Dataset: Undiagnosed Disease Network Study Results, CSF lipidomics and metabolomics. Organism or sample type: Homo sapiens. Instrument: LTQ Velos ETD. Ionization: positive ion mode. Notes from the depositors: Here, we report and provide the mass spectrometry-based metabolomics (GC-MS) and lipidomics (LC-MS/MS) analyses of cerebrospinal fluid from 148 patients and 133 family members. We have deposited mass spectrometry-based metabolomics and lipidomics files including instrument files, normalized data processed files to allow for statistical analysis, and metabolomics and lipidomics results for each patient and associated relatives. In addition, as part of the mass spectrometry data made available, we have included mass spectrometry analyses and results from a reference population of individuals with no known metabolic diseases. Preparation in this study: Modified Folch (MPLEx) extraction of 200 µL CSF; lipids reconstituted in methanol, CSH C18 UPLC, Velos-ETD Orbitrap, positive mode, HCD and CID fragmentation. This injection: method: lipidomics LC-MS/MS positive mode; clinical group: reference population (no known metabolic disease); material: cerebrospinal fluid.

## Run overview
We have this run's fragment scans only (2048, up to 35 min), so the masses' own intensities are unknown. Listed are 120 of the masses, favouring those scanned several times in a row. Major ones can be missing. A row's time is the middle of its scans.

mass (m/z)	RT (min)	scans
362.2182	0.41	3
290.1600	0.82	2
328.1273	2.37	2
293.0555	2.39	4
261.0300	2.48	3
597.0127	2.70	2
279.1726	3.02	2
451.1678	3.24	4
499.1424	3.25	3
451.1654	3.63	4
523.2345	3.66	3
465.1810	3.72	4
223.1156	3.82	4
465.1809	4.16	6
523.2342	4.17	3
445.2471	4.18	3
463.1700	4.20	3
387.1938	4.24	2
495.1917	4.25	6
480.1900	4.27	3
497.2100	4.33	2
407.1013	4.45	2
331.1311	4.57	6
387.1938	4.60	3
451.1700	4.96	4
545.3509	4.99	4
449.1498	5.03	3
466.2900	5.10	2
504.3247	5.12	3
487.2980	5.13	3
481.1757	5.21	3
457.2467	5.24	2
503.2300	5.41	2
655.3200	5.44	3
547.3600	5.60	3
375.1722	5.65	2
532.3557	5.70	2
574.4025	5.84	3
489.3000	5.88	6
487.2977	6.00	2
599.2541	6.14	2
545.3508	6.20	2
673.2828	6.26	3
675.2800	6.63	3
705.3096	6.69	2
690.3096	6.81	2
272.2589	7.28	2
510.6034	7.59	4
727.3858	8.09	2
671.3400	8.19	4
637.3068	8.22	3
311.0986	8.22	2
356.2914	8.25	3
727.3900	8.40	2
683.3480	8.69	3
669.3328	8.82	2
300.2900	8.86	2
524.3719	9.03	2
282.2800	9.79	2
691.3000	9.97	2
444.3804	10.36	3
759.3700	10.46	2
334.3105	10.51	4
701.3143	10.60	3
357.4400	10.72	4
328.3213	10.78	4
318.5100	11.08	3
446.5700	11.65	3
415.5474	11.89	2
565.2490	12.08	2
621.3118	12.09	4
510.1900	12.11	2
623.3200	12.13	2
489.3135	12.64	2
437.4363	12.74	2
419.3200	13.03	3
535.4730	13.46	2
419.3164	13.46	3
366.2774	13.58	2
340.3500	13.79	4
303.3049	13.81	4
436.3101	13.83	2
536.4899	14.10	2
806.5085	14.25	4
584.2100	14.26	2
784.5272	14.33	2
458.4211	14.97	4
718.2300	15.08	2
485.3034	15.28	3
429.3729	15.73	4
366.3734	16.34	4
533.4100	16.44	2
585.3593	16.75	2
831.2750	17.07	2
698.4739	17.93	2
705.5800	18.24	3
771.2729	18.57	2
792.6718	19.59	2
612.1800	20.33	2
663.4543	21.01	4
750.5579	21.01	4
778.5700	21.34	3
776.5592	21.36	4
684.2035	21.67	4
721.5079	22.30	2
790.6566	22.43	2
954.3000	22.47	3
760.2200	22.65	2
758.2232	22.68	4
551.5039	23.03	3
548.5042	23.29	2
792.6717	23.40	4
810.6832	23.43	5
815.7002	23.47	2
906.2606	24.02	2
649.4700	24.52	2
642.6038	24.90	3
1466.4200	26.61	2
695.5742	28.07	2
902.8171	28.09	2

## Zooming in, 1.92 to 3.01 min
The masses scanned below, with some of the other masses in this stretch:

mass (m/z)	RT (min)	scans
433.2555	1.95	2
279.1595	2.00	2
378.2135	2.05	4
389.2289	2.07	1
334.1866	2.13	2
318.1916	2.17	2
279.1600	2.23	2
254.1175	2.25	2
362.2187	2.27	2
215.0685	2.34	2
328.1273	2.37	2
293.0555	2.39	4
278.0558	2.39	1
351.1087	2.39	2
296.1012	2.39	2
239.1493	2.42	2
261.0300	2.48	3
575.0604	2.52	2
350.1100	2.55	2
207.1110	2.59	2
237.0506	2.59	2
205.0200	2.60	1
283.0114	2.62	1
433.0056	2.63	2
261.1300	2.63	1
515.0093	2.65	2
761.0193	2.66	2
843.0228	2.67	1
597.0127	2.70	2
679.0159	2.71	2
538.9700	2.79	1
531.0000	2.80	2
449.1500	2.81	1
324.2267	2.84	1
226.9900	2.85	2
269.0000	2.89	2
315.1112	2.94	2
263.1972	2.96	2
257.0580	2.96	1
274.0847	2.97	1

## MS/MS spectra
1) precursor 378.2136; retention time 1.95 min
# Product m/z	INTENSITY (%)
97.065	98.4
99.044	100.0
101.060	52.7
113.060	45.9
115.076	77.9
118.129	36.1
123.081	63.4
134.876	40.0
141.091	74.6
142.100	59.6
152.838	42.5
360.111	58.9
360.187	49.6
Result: Best ion formula, uncertain: C17H32NO8+. This scan alone may not settle the call. Confidence 0.71.
Assigned peaks: 97.065: C6H9O+ | 99.044: C5H7O2+ | 101.060: C5H9O2+ | 113.060: C6H9O2+ | 115.076: C6H11O2+ | 123.081: C8H11O+ | 141.091: C8H13O2+

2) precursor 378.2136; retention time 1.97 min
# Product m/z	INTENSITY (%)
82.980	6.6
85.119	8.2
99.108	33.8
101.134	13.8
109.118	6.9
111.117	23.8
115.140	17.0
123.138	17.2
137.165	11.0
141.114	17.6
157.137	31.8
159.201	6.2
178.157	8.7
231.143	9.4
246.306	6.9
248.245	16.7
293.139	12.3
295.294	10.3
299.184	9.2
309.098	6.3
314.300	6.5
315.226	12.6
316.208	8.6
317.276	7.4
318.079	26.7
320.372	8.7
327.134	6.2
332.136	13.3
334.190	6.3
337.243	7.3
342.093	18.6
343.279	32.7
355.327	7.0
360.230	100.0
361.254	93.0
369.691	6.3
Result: Best ion formula, uncertain: C17H32NO8+. This scan alone may not settle the call. Much of the strong signal is not assigned to this ion.

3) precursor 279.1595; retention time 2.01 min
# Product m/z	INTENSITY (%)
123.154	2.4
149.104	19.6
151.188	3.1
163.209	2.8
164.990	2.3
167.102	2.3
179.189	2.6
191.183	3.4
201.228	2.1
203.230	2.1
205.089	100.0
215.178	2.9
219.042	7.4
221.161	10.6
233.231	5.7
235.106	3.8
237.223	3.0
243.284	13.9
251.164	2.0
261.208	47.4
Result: The ion is C16H23O4+. This scan alone may not settle the call. Much of the strong signal is not assigned to this ion.

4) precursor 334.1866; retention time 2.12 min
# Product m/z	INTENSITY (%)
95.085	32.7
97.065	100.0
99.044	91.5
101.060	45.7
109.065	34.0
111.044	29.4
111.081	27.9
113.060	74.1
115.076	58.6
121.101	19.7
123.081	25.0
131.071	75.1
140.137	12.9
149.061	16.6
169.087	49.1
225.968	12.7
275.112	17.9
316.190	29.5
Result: Best ion formula, uncertain: C15H28NO7+. The call may need more than this one scan. Confidence 0.78.
Assigned peaks: 95.085: C7H11+ | 97.065: C6H9O+ | 99.044: C5H7O2+ | 101.060: C5H9O2+ | 109.065: C7H9O+ | 111.044: C6H7O2+ | 111.081: C7H11O+ | 113.060: C6H9O2+ | 115.076: C6H11O2+ | 121.101: C9H13+ | 123.081: C8H11O+ | 131.071: C6H11O3+ | 149.061: C9H9O2+ | 169.087: C9H13O3+ | 275.112: C12H19O7+ (C3H9N lost)

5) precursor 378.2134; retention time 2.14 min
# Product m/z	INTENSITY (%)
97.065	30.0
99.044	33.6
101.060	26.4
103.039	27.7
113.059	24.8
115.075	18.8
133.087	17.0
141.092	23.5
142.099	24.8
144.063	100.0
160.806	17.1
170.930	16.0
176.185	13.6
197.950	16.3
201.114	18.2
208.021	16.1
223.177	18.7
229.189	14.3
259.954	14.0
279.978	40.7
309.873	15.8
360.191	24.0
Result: Best ion formula, uncertain: C17H32NO8+. This scan alone may not settle the call.

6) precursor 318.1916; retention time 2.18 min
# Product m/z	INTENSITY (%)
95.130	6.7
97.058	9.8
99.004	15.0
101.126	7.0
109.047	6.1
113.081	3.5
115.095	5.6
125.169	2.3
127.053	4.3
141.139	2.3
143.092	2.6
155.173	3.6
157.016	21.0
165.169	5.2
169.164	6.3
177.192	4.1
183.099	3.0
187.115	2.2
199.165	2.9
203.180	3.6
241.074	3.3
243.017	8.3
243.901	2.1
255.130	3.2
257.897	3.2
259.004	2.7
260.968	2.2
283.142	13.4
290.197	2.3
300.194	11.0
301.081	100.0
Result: The ion is C15H28NO6+. This scan alone may not settle the call. Much of the strong signal is not assigned to this ion.

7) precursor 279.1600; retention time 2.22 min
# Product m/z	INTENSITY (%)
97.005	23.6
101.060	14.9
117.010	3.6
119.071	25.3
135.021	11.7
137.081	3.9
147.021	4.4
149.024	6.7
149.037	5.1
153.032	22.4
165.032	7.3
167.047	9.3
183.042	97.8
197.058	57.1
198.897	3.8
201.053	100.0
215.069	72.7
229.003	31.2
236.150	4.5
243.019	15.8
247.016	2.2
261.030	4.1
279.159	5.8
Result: The ion is C16H23O4+. This scan alone may not settle the call. Much of the strong signal is not assigned to this ion.

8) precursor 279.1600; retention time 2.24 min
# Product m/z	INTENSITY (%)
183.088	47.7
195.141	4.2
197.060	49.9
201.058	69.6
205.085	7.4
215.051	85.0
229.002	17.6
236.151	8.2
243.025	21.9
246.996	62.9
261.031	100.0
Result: Best ion formula, uncertain: C16H23O4+. This scan alone may not settle the call. Much of the strong signal is not assigned to this ion.

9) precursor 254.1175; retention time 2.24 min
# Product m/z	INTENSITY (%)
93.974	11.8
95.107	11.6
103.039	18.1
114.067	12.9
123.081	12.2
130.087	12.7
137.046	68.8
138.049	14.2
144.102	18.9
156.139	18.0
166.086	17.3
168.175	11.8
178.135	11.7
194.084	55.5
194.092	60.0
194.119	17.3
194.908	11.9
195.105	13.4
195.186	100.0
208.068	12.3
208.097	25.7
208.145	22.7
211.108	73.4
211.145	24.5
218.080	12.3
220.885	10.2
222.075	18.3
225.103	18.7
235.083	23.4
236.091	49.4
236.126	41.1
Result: Low-mass fragments fit 156.139 C9H18NO+, 144.102 C7H14NO2+, 103.039 C4H7O3+.

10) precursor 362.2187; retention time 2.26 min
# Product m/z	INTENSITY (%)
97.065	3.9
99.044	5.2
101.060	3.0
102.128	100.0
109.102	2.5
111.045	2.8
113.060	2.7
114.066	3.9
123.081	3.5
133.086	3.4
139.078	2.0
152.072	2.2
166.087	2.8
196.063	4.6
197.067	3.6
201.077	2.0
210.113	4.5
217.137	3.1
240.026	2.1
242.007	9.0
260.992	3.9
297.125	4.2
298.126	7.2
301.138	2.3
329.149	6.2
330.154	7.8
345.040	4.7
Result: Low-mass fragments fit 102.128 C6H16N+, 99.044 C5H7O2+. Ranked ion formulas (unconfirmed): C18H36NO2S2+ 0.18; C17H32NO7+ 0.17.

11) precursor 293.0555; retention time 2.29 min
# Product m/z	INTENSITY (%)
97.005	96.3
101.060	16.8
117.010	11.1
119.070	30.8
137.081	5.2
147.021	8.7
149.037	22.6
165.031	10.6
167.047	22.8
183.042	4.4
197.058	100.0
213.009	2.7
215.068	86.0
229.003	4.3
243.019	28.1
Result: Low-mass fragments fit 137.081 C5H13O4+, 119.070 C5H11O3+, 101.060 C5H9O2+. Ranked ion formulas (unconfirmed): C7H19O8P2+ 0.35; C12H15NaO5P+ 0.14.

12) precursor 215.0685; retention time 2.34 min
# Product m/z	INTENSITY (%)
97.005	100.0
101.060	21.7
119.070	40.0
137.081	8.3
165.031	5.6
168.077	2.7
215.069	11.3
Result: Best ion formula, uncertain: C6H16O6P+. Confidence 0.68. Class: Organic phosphonic acids and derivatives.
Assigned peaks: 97.005: CH6O3P+ | 101.060: C5H9O2+ | 119.070: C5H11O3+ (CH5O3P lost) | 165.031: C5H10O4P+ | 215.069: C6H16O6P+ precursor

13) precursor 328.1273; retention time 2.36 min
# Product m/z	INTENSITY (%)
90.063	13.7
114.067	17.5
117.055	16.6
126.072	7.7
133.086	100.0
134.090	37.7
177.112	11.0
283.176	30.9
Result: Low-mass fragments fit 133.086 C6H13O3+, 117.055 C5H9O3+, 114.067 C4H8N3O+. Commonly read as 133.086 (polyethylene glycol unit), though other structures fit.

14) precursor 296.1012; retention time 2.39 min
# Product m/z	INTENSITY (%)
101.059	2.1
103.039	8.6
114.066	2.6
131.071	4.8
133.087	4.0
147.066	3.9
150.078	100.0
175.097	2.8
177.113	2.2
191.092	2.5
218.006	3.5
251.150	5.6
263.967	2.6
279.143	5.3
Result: Low-mass fragments fit 150.078 C6H8N5+, 103.039 C4H7O3+.

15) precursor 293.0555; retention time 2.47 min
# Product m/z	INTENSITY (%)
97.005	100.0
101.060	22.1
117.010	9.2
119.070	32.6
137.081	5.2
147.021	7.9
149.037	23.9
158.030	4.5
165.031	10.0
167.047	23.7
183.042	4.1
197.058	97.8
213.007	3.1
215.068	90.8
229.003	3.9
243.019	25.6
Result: Best ion formula, uncertain: C7H19O8P2+. Another ion of the same compound would help confirm this. Confidence 0.58.
Assigned peaks: 97.005: CH6O3P+ | 101.060: C5H9O2+ | 119.070: C5H11O3+ | 137.081: C5H13O4+ | 147.021: C5H8O3P+ | 149.037: C5H10O3P+ | 165.031: C5H10O4P+ | 167.047: C5H12O4P+ | 183.042: C5H12O5P+ | 197.058: C6H14O5P+ (CH5O3P lost) | 243.019: C6H13O6P2+

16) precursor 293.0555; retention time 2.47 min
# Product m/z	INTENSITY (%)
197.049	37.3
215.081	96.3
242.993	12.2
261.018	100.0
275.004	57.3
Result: Best ion formula, uncertain: C7H19O8P2+. Another ion of the same compound would help confirm this. Much of the strong signal is not assigned to this ion.

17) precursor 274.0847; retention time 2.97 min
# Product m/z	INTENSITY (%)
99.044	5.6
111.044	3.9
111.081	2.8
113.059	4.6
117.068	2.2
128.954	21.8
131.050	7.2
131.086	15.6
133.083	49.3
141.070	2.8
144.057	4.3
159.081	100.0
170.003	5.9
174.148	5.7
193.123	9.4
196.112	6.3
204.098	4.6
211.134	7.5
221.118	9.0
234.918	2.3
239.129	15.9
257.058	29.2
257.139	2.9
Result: Precursor loses NH3 to 257.058. Low-mass fragments fit 131.086 C10H11+.

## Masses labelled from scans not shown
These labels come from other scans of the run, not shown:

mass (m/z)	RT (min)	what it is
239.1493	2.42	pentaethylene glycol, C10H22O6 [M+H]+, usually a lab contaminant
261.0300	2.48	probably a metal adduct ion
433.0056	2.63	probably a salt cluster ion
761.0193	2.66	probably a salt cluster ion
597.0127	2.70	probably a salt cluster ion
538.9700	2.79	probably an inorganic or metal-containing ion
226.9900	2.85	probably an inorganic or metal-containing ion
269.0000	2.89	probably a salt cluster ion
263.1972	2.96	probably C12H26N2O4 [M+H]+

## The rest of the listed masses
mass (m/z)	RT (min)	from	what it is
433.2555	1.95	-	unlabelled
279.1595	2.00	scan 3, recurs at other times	probably C16H23O4+ (the spectrum may be mixed) (perhaps background, or a peak's tail)
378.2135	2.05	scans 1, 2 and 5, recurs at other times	tentatively C17H32NO8+ (perhaps background, or a peak's tail)
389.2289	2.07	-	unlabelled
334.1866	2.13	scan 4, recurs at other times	tentatively C15H28NO7+ (perhaps background, or a peak's tail)
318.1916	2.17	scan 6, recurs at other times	probably C15H28NO6+ (the spectrum may be mixed) (perhaps background, or a peak's tail)
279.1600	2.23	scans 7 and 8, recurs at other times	probably C16H23O4+ (the spectrum may be mixed) (perhaps background, or a peak's tail)
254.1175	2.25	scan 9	unlabelled
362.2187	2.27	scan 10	unlabelled
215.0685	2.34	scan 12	tentatively C6H16O6P+
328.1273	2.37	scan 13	unlabelled
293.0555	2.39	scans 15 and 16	tentatively C7H19O8P2+
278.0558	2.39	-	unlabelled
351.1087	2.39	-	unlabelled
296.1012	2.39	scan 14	unlabelled
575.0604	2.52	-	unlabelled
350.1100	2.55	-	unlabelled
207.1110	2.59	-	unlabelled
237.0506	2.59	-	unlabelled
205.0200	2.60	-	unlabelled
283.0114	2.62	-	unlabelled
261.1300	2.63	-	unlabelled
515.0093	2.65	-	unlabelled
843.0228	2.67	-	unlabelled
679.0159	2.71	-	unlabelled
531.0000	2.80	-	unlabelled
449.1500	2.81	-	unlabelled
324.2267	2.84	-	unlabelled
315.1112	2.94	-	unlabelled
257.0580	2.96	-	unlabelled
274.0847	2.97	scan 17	unlabelled